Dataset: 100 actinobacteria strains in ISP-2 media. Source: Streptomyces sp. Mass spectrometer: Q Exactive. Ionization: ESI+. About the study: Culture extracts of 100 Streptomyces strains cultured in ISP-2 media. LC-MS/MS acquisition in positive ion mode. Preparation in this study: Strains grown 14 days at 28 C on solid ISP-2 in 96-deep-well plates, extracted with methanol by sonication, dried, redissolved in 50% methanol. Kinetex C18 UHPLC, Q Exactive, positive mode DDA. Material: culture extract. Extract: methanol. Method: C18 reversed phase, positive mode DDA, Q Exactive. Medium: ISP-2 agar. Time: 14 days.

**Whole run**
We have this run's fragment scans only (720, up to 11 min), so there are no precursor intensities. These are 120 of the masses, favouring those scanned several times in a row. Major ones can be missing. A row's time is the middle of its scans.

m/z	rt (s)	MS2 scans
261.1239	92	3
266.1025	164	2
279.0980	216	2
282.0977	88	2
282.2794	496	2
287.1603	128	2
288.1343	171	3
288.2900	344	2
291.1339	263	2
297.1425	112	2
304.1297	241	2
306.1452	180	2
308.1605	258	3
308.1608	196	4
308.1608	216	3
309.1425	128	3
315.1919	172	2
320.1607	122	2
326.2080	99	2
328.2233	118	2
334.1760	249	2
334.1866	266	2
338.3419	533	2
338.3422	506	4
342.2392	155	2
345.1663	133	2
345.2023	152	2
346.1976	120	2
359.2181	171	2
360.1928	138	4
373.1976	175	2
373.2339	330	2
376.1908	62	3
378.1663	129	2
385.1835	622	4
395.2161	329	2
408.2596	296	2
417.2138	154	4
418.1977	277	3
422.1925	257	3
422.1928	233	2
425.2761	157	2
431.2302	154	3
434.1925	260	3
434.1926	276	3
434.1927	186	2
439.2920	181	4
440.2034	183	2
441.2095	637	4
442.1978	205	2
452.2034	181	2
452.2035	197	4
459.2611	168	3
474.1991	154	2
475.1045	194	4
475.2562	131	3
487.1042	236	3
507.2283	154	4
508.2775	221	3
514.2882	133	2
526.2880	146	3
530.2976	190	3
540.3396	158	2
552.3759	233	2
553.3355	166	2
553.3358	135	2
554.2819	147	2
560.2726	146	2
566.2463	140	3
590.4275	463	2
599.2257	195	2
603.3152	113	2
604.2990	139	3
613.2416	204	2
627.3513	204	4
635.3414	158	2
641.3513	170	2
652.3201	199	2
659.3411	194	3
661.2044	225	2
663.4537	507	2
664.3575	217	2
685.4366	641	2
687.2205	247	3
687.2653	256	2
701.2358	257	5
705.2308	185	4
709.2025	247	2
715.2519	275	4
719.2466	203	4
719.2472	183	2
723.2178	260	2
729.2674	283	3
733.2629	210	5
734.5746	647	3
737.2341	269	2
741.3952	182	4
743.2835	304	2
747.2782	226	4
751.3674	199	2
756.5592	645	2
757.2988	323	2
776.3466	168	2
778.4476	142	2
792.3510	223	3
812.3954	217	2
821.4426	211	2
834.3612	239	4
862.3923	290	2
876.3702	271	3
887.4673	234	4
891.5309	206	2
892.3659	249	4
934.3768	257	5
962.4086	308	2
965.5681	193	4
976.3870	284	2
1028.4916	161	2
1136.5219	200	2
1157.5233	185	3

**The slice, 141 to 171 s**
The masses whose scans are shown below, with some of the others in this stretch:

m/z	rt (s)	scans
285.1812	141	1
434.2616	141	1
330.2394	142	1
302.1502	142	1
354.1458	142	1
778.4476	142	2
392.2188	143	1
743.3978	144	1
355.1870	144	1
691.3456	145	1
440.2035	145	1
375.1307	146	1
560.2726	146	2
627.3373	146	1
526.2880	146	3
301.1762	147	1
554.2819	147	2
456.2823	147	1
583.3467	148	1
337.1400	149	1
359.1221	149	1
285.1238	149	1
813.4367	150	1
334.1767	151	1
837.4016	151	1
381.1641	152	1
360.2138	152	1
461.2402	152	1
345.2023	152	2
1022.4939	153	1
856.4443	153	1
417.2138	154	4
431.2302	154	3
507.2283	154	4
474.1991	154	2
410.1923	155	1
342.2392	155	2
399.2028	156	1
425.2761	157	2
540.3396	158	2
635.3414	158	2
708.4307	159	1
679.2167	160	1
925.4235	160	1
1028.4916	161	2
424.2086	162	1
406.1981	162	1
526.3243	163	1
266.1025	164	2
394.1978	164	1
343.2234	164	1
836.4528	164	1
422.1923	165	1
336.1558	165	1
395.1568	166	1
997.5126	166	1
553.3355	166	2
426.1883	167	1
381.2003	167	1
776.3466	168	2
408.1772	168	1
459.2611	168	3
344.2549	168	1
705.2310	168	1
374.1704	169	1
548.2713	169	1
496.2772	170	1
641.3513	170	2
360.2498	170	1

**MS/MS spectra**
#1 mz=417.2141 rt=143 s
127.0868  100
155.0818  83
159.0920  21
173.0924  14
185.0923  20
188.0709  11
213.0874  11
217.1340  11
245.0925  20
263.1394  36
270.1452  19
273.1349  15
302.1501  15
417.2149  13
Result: Ion C21H29N4O5+, likely [M+H]+ of C21H28N4O5; structure open. Confidence 0.99. Likely class: Polypeptides.
Assigned peaks: 417.2149 = C21H29N4O5+ (precursor); 302.1501 = C16H20N3O3+; 273.1349 = C14H17N4O2+; 270.1452 = C12H20N3O4+; 263.1394 = C14H19N2O3+; 245.0925 = C13H13N2O3+; 217.1340 = C13H17N2O+; 213.0874 = C9H13N2O4+; 188.0709 = C11H10NO2+; 185.0923 = C8H13N2O3+; 173.0924 = C7H13N2O3+; 159.0920 = C10H11N2+; 155.0818 = C7H11N2O2+; 127.0868 = C6H11N2O+
Candidates for C21H28N4O5 [M+H]+, with the chance of each: NCC(=O)N1CCCC1C(=O)NC(Cc1ccccc1)C(=O)N1CCCC1C(=O)O (in silico), p=10%; not listed, p=90%

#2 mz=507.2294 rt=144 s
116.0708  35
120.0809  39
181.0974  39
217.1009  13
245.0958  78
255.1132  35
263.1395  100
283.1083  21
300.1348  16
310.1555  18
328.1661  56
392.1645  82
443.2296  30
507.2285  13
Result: Ion C24H35N4O6S+, likely [M+H]+ of C24H34N4O6S; structure open. Confidence 0.94. Likely class: Polypeptides.
Assigned peaks: 507.2285 = C24H35N4O6S+ (precursor); 443.2296 = C23H31N4O5+ (loss of CH4OS); 392.1645 = C19H26N3O4S+; 328.1661 = C18H22N3O3+; 310.1555 = C18H20N3O2+; 300.1348 = C16H18N3O3+; 263.1395 = C14H19N2O3+; 181.0974 = C9H13N2O2+; 120.0809 = C8H10N+; 116.0708 = C5H10NO2+
Candidates for C24H34N4O6S [M+H]+, with the chance of each: CS(=O)CCC(N)C(=O)N1CCCC1C(=O)NC(Cc1ccccc1)C(=O)N1CCCC1C(=O)O (in silico), p=11%; not listed, p=89%

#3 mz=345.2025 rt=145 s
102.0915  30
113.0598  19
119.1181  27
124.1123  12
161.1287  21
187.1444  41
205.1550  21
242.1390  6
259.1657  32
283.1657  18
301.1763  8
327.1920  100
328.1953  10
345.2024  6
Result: Best ion formula, uncertain: C16H29N2O6+. Confidence 0.54.
Assigned peaks: 345.2024 = C16H29N2O6+ (precursor); 327.1920 = C16H27N2O5+ (loss of H2O); 301.1763 = C14H25N2O5+ (loss of C2H4O); 283.1657 = C14H23N2O4+ (loss of C2H6O2); 259.1657 = C12H23N2O4+ (loss of C4H6O2); 242.1390 = C12H20NO4+; 205.1550 = C9H21N2O3+; 187.1444 = C9H19N2O2+; 161.1287 = C7H17N2O2+; 124.1123 = C8H14N+; 119.1181 = C5H15N2O+; 113.0598 = C6H9O2+; 102.0915 = C5H12NO+

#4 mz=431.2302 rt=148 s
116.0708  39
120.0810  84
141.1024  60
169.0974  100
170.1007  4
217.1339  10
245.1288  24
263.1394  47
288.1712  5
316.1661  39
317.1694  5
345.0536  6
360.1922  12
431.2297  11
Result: Ion C22H31N4O5+, likely [M+H]+ of C22H30N4O5; structure open. Confidence 0.98. Likely class: Polypeptides.
Assigned peaks: 431.2297 = C22H31N4O5+ (precursor); 360.1922 = C19H26N3O4+ (loss of C3H5NO); 316.1661 = C17H22N3O3+; 288.1712 = C16H22N3O2+; 263.1394 = C14H19N2O3+; 245.1288 = C14H17N2O2+; 217.1339 = C13H17N2O+; 169.0974 = C8H13N2O2+; 141.1024 = C7H13N2O+; 120.0810 = C8H10N+; 116.0708 = C5H10NO2+
Candidates for C22H30N4O5 [M+H]+, with the chance of each: CC(N)C(=O)N1CCCC1C(=O)NC(Cc1ccccc1)C(=O)N1CCCC1C(=O)O (in silico), p=22%; not listed, p=78%

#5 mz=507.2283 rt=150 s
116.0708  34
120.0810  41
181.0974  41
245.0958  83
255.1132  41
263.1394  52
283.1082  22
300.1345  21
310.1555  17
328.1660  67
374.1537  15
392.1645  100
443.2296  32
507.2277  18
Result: Ion C24H35N4O6S+, likely [M+H]+ of C24H34N4O6S; structure open. Confidence 0.93. Likely class: Polypeptides.
Assigned peaks: 507.2277 = C24H35N4O6S+ (precursor); 443.2296 = C23H31N4O5+ (loss of CH4OS); 392.1645 = C19H26N3O4S+; 374.1537 = C19H24N3O3S+; 328.1660 = C18H22N3O3+; 310.1555 = C18H20N3O2+; 300.1345 = C16H18N3O3+; 263.1394 = C14H19N2O3+; 181.0974 = C9H13N2O2+; 120.0810 = C8H10N+; 116.0708 = C5H10NO2+
Candidates for C24H34N4O6S [M+H]+, with the chance of each: CS(=O)CCC(N)C(=O)N1CCCC1C(=O)NC(Cc1ccccc1)C(=O)N1CCCC1C(=O)O (in silico), p=11%; not listed, p=89%

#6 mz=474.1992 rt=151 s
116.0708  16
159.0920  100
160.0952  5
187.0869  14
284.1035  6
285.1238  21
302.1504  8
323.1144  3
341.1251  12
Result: Ion C22H28N5O7+, likely [M+H]+ of C22H27N5O7; structure open. Confidence 1.00. Likely class: Carboxylic acids and derivatives.
Assigned peaks: 341.1251 = C17H17N4O4+; 302.1504 = C16H20N3O3+; 285.1238 = C16H17N2O3+; 284.1035 = C15H14N3O3+; 187.0869 = C11H11N2O+; 159.0920 = C10H11N2+; 116.0708 = C5H10NO2+
Candidates for C22H27N5O7 [M+H]+, with the chance of each: NCC(=O)NC(CC(=O)O)C(=O)NC(Cc1c[nH]c2ccccc12)C(=O)N1CCCC1C(=O)O (in silico), p=22%; not listed, p=78%

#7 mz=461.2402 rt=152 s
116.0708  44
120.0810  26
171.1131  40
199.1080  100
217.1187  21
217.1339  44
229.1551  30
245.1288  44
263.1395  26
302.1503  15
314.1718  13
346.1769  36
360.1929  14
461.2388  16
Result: Ion C23H33N4O6+, likely [M+H]+ of C23H32N4O6; structure open. Confidence 0.99. Likely class: Polypeptides.
Assigned peaks: 461.2388 = C23H33N4O6+ (precursor); 360.1929 = C19H26N3O4+; 346.1769 = C18H24N3O4+; 314.1718 = C14H24N3O5+; 302.1503 = C16H20N3O3+; 263.1395 = C14H19N2O3+; 245.1288 = C14H17N2O2+; 229.1551 = C11H21N2O3+; 217.1339 = C13H17N2O+; 217.1187 = C9H17N2O4+; 199.1080 = C9H15N2O3+; 171.1131 = C8H15N2O2+; 120.0810 = C8H10N+; 116.0708 = C5H10NO2+

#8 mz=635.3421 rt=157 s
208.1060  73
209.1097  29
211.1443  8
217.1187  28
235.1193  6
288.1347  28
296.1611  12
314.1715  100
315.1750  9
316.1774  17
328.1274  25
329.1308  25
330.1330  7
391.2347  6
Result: Best ion formula, uncertain: C30H47N6O9+. A better scan would help confirm this. Confidence 0.73.
Assigned peaks: 314.1715 = C14H24N3O5+; 296.1611 = C14H22N3O4+; 288.1347 = C15H18N3O3+; 235.1193 = C11H15N4O2+; 211.1443 = C11H19N2O2+

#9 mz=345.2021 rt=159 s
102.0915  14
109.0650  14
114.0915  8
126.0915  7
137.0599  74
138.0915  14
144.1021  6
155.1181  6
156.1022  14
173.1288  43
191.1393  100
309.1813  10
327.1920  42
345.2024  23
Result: Best ion formula, uncertain: C16H29N2O6+. Confidence 0.70.
Assigned peaks: 345.2024 = C16H29N2O6+ (precursor); 327.1920 = C16H27N2O5+ (loss of H2O); 309.1813 = C16H25N2O4+ (loss of 2 H2O); 191.1393 = C8H19N2O3+; 173.1288 = C8H17N2O2+; 156.1022 = C8H14NO2+; 155.1181 = C8H15N2O+; 144.1021 = C7H14NO2+; 138.0915 = C8H12NO+; 137.0599 = C8H9O2+; 126.0915 = C7H12NO+; 114.0915 = C6H12NO+; 109.0650 = C7H9O+; 102.0915 = C5H12NO+

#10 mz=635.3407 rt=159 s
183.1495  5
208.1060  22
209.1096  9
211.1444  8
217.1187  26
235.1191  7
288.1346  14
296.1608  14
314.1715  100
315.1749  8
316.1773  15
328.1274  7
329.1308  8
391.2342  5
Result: Ion C30H47N6O9+, likely [M+H]+ of C30H46N6O9; structure open. A better scan would help confirm this. Confidence 0.70.
Assigned peaks: 314.1715 = C14H24N3O5+; 296.1608 = C14H22N3O4+; 288.1346 = C15H18N3O3+; 235.1191 = C11H15N4O2+; 211.1444 = C11H19N2O2+; 183.1495 = C10H19N2O+

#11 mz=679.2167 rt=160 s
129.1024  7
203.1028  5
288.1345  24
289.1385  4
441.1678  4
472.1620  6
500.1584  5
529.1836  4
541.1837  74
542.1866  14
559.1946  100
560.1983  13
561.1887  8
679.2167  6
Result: By mass alone: 129.1024 C6H13N2O+. Tentative formulas, best first: C25H40N2NaO18+ 0.08.

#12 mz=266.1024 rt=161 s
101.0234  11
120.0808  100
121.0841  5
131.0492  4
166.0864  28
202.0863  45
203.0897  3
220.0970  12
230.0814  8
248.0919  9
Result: [M+H]+ of C13H15NO5, probably N-succinyl-phenylalanine, O=C(O)CCC(=O)NC(Cc1ccccc1)C(=O)O. Confidence 0.74. Likely class: Carboxylic acids and derivatives.
Assigned peaks: 248.0919 = C13H14NO4+ (loss of H2O); 230.0814 = C13H12NO3+ (loss of 2 H2O); 220.0970 = C12H14NO3+ (loss of CH2O2); 202.0863 = C12H12NO2+ (loss of CH2O2 + H2O); 166.0864 = C9H12NO2+ from *NC(Cc1ccccc1)C(=O)O; 120.0808 = C8H10N+ phenylalanine immonium; 101.0234 = C4H5O3+ from *C(=O)CCC(=O)O
Candidates for C13H15NO5 [M+H]+, with the chance of each: N-succinyl-phenylalanine, O=C(O)CCC(=O)NC(Cc1ccccc1)C(=O)O, p=74%; not listed, p=26%

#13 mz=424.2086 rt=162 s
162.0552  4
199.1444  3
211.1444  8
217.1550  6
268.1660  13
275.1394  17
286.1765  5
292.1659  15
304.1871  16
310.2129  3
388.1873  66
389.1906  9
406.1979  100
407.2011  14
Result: Best ion formula, uncertain: C20H30N3O7+. Confidence 0.62.
Assigned peaks: 406.1979 = C20H28N3O6+ (loss of H2O); 388.1873 = C20H26N3O5+ (loss of 2 H2O); 304.1871 = C13H26N3O5+; 292.1659 = C15H22N3O3+; 286.1765 = C13H24N3O4+; 275.1394 = C15H19N2O3+; 268.1660 = C13H22N3O3+; 217.1550 = C10H21N2O3+; 211.1444 = C11H19N2O2+

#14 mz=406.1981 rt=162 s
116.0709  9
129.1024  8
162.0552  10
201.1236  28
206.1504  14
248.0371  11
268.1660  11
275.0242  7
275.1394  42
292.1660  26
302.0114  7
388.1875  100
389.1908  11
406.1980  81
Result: Ion C20H28N3O6+, likely [M+H]+ of C20H27N3O6; structure open. Confidence 0.92.
Assigned peaks: 406.1980 = C20H28N3O6+ (precursor); 388.1875 = C20H26N3O5+ (loss of H2O); 292.1660 = C15H22N3O3+; 275.1394 = C15H19N2O3+; 268.1660 = C13H22N3O3+; 206.1504 = C8H20N3O3+; 201.1236 = C9H17N2O3+; 162.0552 = C9H8NO2+; 129.1024 = C6H13N2O+; 116.0709 = C5H10NO2+

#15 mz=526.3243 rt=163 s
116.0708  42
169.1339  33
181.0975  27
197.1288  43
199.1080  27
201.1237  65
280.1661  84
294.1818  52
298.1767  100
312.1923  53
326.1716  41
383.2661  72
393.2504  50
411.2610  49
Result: Ion C25H44N5O7+, likely [M+H]+ of C25H43N5O7; structure open. Confidence 0.80.
Assigned peaks: 411.2610 = C20H35N4O5+; 393.2504 = C20H33N4O4+; 383.2661 = C19H35N4O4+; 326.1716 = C15H24N3O5+; 312.1923 = C15H26N3O4+; 298.1767 = C14H24N3O4+; 294.1818 = C15H24N3O3+; 280.1661 = C14H22N3O3+; 201.1237 = C9H17N2O3+; 199.1080 = C9H15N2O3+; 197.1288 = C10H17N2O2+; 181.0975 = C9H13N2O2+; 169.1339 = C9H17N2O+; 116.0708 = C5H10NO2+

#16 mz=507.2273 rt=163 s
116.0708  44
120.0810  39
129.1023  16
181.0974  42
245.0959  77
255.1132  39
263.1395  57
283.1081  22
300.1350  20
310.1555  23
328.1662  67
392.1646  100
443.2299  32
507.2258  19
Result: Ion C24H35N4O6S+, likely [M+H]+ of C24H34N4O6S; structure open. Confidence 0.93. Likely class: Polypeptides.
Assigned peaks: 507.2258 = C24H35N4O6S+ (precursor); 392.1646 = C19H26N3O4S+; 328.1662 = C18H22N3O3+; 310.1555 = C18H20N3O2+; 300.1350 = C16H18N3O3+; 263.1395 = C14H19N2O3+; 181.0974 = C9H13N2O2+; 129.1023 = C6H13N2O+; 120.0810 = C8H10N+; 116.0708 = C5H10NO2+
Candidates for C24H34N4O6S [M+H]+, with the chance of each: CS(=O)CCC(N)C(=O)N1CCCC1C(=O)NC(Cc1ccccc1)C(=O)N1CCCC1C(=O)O (in silico), p=11%; not listed, p=89%

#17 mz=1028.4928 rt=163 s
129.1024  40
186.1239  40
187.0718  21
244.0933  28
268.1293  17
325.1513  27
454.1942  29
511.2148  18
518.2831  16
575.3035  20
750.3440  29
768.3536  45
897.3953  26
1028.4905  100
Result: By mass alone: 129.1024 C6H13N2O+.

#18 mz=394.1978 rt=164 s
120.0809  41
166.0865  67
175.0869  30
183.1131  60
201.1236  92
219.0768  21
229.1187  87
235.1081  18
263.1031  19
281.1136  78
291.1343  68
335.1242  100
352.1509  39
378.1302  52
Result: Ion C19H28N3O6+, likely [M+H]+ of C19H27N3O6; structure open. Confidence 0.76.
Assigned peaks: 352.1509 = C16H22N3O6+ (loss of C3H6); 335.1242 = C16H19N2O6+ (loss of C3H9N); 291.1343 = C15H19N2O4+; 281.1136 = C13H17N2O5+; 263.1031 = C13H15N2O4+; 235.1081 = C12H15N2O3+; 229.1187 = C10H17N2O4+; 219.0768 = C11H11N2O3+; 201.1236 = C9H17N2O3+; 183.1131 = C9H15N2O2+; 175.0869 = C10H11N2O+; 166.0865 = C9H12NO2+; 120.0809 = C8H10N+

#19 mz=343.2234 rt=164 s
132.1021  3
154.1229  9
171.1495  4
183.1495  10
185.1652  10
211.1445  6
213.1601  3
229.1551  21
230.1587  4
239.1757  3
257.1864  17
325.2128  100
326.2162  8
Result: Best ion formula, uncertain: C17H31N2O5+. Confidence 0.59.
Assigned peaks: 325.2128 = C17H29N2O4+ (loss of H2O); 257.1864 = C13H25N2O3+ (loss of C4H6O2); 229.1551 = C11H21N2O3+; 211.1445 = C11H19N2O2+; 185.1652 = C10H21N2O+; 183.1495 = C10H19N2O+; 154.1229 = C9H16NO+

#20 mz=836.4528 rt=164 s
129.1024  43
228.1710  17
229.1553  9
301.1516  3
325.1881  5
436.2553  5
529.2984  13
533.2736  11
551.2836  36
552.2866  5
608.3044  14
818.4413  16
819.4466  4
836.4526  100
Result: Losses from the precursor: H2O to 818.4413. By mass alone: 129.1024 C6H13N2O+.

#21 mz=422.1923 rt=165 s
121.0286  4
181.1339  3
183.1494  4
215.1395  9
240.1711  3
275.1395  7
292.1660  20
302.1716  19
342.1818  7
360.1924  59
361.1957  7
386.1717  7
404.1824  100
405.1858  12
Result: Ion C20H28N3O7+, likely [M+H]+ of C20H27N3O7; structure open. Confidence 0.93. Likely class: Carboxylic acids and derivatives.
Assigned peaks: 404.1824 = C20H26N3O6+ (loss of H2O); 386.1717 = C20H24N3O5+ (loss of 2 H2O); 360.1924 = C19H26N3O4+ (loss of CH2O3); 342.1818 = C19H24N3O3+ (loss of CH4O4); 302.1716 = C13H24N3O5+; 292.1660 = C15H22N3O3+; 275.1395 = C15H19N2O3+; 215.1395 = C10H19N2O3+

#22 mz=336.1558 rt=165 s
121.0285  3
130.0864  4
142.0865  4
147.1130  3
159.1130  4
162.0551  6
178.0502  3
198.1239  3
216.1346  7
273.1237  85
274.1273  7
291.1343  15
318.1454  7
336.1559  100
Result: Ion C16H22N3O5+, likely [M+H]+ of C16H21N3O5; structure open. Confidence 0.83. Likely class: Carboxylic acids and derivatives.
Assigned peaks: 336.1559 = C16H22N3O5+ (precursor); 318.1454 = C16H20N3O4+ (loss of H2O); 291.1343 = C15H19N2O4+ (loss of CH3NO); 273.1237 = C15H17N2O3+ (loss of CH5NO2); 216.1346 = C9H18N3O3+; 162.0551 = C9H8NO2+; 159.1130 = C7H15N2O2+; 142.0865 = C7H12NO2+; 130.0864 = C6H12NO2+
Candidates for C16H21N3O5 [M+H]+, with the chance of each: NC(CCCCNC(=O)C1COC(c2ccccc2O)=N1)C(=O)O (in silico), p=23%; not listed, p=77%

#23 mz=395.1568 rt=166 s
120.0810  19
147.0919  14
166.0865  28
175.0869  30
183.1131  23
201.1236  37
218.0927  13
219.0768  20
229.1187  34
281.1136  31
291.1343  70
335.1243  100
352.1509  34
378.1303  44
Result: Ion C17H23N4O7+, likely [M+H]+ of C17H22N4O7; structure open. Confidence 0.90.
Assigned peaks: 378.1303 = C17H20N3O7+ (loss of NH3); 352.1509 = C16H22N3O6+ (loss of HNCO); 335.1243 = C16H19N2O6+ (loss of CH4N2O); 291.1343 = C15H19N2O4+; 281.1136 = C13H17N2O5+; 229.1187 = C10H17N2O4+; 219.0768 = C11H11N2O3+; 218.0927 = C11H12N3O2+; 201.1236 = C9H17N2O3+; 183.1131 = C9H15N2O2+; 175.0869 = C10H11N2O+; 166.0865 = C9H12NO2+; 147.0919 = C9H11N2+; 120.0810 = C8H10N+
Candidates for C17H22N4O7 [M+H]+, with the chance of each: Cc1cc2nc(C(=O)NC(N)=O)c(=O)n(CC(O)C(O)C(O)CO)c2cc1C (in silico), p=11%; not listed, p=89%

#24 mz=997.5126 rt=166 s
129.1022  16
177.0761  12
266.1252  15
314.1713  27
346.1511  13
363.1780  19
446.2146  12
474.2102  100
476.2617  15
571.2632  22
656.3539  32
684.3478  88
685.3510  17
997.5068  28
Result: Best ion formula, uncertain: C46H69N12O13+. Confidence 0.73.
Assigned peaks: 997.5068 = C46H69N12O13+ (precursor); 266.1252 = C11H16N5O3+; 129.1022 = C6H13N2O+
Candidates for C46H68N12O13 [M+H]+, with the chance of each: CC(C)CC(NC(=O)C1CCCN1C(=O)C(CCC(N)=O)NC(=O)C(Cc1cnc[nH]1)NC(=O)C1CCCN1C(=O)C1CCC(=O)N1)C(=O)N1CCCC1C(=O)N1CCCC1C(=O)NC(C(=O)O)C(C)O (in silico), p=8%; CCC(C)C(NC(=O)C1CCCN1C(=O)C(CCC(N)=O)NC(=O)C(Cc1cnc[nH]1)NC(=O)C1CCCN1C(=O)C1CCC(=O)N1)C(=O)N1CCCC1C(=O)N1CCCC1C(=O)NC(C(=O)O)C(C)O (in silico), p=3%; not listed, p=89%

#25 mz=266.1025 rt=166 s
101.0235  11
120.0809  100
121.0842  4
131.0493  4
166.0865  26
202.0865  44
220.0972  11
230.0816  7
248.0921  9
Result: [M+H]+ of C13H15NO5, probably N-succinyl-phenylalanine, O=C(O)CCC(=O)NC(Cc1ccccc1)C(=O)O. Confidence 0.74. Likely class: Carboxylic acids and derivatives.
Assigned peaks: 248.0921 = C13H14NO4+ (loss of H2O); 230.0816 = C13H12NO3+ (loss of 2 H2O); 220.0972 = C12H14NO3+ (loss of CH2O2); 202.0865 = C12H12NO2+ (loss of CH2O2 + H2O); 166.0865 = C9H12NO2+ from *NC(Cc1ccccc1)C(=O)O; 131.0493 = C9H7O+; 120.0809 = C8H10N+ phenylalanine immonium; 101.0235 = C4H5O3+ from *C(=O)CCC(=O)O
Candidates for C13H15NO5 [M+H]+, with the chance of each: N-succinyl-phenylalanine, O=C(O)CCC(=O)NC(Cc1ccccc1)C(=O)O, p=74%; not listed, p=26%

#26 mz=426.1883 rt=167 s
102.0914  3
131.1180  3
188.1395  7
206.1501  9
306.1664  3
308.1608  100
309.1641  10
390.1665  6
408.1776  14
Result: Losses from the precursor: H2O to 408.1776. Tentative formulas, best first: C19H28N3O8+ 0.34.

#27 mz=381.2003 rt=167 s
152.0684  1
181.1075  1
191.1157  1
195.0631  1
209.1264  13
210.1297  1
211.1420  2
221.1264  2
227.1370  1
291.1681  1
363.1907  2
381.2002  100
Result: Losses from the precursor: H2O to 363.1907. Tentative formulas, best first: C17H30N2NaO6+ 0.11.

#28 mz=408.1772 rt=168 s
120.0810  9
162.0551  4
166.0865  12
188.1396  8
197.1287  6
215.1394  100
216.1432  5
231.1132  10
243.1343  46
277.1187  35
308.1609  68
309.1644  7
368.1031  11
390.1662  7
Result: Best ion formula, uncertain: C19H26N3O7+. Confidence 0.56.
Assigned peaks: 390.1662 = C19H24N3O6+ (loss of H2O); 308.1609 = C15H22N3O4+; 277.1187 = C14H17N2O4+; 243.1343 = C11H19N2O4+; 231.1132 = C13H15N2O2+; 215.1394 = C10H19N2O3+; 197.1287 = C10H17N2O2+; 188.1396 = C8H18N3O2+; 166.0865 = C9H12NO2+; 162.0551 = C9H8NO2+; 120.0810 = C8H10N+

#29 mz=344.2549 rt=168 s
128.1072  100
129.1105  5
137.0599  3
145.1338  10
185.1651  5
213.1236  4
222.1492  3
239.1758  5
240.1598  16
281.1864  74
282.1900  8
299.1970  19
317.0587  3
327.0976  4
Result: Ion C17H34N3O4+, likely [M+H]+ of C17H33N3O4; structure open. A better scan would help confirm this. Confidence 0.78.
Assigned peaks: 299.1970 = C15H27N2O4+ (loss of C2H7N); 281.1864 = C15H25N2O3+; 240.1598 = C13H22NO3+; 239.1758 = C13H23N2O2+; 213.1236 = C10H17N2O3+; 185.1651 = C10H21N2O+; 145.1338 = C7H17N2O+; 128.1072 = C7H14NO+
Candidates for C17H33N3O4 [M+H]+, with the chance of each: Val-Ile-Ile, CCC(C)C(NC(=O)C(NC(=O)C(N)C(C)C)C(C)CC)C(=O)O, p=25%; Val-Leu-Ile, CCC(C)C(NC(=O)C(CC(C)C)NC(=O)C(N)C(C)C)C(=O)O, p=7%; Val-Ile-Leu, CCC(C)C(NC(=O)C(N)C(C)C)C(=O)NC(CC(C)C)C(=O)O, p=6%; Ile-Val-Ile, CCC(C)C(N)C(=O)NC(C(=O)NC(C(=O)O)C(C)CC)C(C)C, p=5%; Leu-Val-Leu, CC(C)CC(N)C(=O)NC(C(=O)NC(CC(C)C)C(=O)O)C(C)C, p=5%; not listed, p=52%

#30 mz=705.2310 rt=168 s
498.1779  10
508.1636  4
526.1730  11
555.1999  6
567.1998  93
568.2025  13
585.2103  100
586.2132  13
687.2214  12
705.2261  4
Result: Losses from the precursor: H2O to 687.2214. Tentative formulas, best first: C36H37N2O13+ 0.13.

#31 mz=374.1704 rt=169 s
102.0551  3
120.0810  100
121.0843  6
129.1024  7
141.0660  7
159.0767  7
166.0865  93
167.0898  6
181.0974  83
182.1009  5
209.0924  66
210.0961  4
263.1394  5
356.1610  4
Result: Ion C19H24N3O5+, likely [M+H]+ of C19H23N3O5; structure open. Confidence 0.76.
Assigned peaks: 263.1394 = C14H19N2O3+; 209.0924 = C10H13N2O3+; 181.0974 = C9H13N2O2+; 166.0865 = C9H12NO2+; 159.0767 = C6H11N2O3+; 141.0660 = C6H9N2O2+; 129.1024 = C6H13N2O+; 120.0810 = C8H10N+
Candidates for C19H23N3O5 [M+H]+, with the chance of each: O=C1CCC(C(=O)N2CCCC2C(=O)NC(Cc2ccccc2)C(=O)O)N1 (in silico), p=12%; O=C1CCC(C(=O)NC(Cc2ccccc2)C(=O)N2CCCC2C(=O)O)N1, p=5%; not listed, p=83%

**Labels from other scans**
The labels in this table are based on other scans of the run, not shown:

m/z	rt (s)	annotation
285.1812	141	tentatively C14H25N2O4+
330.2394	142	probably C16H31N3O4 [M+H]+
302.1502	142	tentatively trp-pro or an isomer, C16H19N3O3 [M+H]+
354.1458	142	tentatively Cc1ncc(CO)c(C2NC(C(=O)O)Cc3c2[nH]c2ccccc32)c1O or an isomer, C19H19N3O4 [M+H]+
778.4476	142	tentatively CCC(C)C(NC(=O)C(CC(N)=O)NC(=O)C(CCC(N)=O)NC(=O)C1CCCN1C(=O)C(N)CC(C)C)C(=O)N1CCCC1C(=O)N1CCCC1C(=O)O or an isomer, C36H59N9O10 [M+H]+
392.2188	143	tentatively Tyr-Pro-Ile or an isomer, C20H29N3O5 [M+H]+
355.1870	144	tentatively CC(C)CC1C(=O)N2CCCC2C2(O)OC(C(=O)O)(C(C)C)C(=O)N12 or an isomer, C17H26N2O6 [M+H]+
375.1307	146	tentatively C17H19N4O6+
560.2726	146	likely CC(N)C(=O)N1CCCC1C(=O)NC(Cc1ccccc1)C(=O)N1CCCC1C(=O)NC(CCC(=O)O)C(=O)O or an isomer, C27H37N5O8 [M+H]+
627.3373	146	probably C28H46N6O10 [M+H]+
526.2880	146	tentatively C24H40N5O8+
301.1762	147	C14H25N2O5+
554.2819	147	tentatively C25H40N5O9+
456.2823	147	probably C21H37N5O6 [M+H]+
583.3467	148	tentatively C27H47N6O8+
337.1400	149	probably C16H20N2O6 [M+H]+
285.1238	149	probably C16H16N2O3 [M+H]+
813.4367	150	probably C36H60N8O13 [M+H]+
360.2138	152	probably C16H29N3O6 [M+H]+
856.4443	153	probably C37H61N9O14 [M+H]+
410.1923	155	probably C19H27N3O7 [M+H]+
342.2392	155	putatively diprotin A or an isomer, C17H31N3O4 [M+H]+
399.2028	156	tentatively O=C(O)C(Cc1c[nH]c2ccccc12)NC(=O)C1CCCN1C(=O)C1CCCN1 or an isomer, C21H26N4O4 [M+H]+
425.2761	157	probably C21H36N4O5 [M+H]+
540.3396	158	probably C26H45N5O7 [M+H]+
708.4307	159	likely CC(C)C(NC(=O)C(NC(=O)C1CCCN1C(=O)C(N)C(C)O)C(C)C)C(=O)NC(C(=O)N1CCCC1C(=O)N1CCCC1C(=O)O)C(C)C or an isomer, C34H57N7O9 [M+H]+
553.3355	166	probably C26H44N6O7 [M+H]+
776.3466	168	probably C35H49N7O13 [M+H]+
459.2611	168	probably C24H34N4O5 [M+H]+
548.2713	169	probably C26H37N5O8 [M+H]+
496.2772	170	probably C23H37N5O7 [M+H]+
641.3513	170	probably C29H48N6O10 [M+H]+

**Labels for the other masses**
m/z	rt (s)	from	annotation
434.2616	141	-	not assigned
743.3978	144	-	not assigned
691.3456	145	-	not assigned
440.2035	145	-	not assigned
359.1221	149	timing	probably [M+Na]+ of the molecule that gives 337.1400 (C16H20N2O6)
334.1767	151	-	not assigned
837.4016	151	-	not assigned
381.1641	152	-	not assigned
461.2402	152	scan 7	probably C23H32N4O6 [M+H]+
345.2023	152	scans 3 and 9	tentatively C16H29N2O6+
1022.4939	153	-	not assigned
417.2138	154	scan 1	probably C21H28N4O5 [M+H]+
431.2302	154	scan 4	probably C22H30N4O5 [M+H]+
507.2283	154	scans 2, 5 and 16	probably C24H34N4O6S [M+H]+
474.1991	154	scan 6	probably C22H27N5O7 [M+H]+
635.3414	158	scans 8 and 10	probably C30H46N6O9 [M+H]+
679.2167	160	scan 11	not assigned
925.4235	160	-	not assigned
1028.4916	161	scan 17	not assigned
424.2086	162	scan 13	tentatively C20H30N3O7+
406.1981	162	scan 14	probably C20H27N3O6 [M+H]+
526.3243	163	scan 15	probably C25H43N5O7 [M+H]+
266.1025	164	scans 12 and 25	likely N-succinyl-phenylalanine, C13H15NO5 [M+H]+
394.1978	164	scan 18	probably C19H27N3O6 [M+H]+
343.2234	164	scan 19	tentatively C17H31N2O5+
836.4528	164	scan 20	not assigned
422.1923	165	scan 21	probably C20H27N3O7 [M+H]+
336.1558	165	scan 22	probably C16H21N3O5 [M+H]+
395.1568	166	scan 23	probably C17H22N4O7 [M+H]+
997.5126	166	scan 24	tentatively C46H69N12O13+
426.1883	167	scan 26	not assigned
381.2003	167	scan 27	not assigned
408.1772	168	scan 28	tentatively C19H26N3O7+
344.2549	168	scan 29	probably C17H33N3O4 [M+H]+
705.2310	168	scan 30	not assigned
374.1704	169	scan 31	probably C19H23N3O5 [M+H]+
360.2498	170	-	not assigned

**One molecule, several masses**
- At 149 s, 2 masses probably come from one molecule, C16H20N2O6: 337.1400 [M+H]+ and 359.1221 [M+Na]+.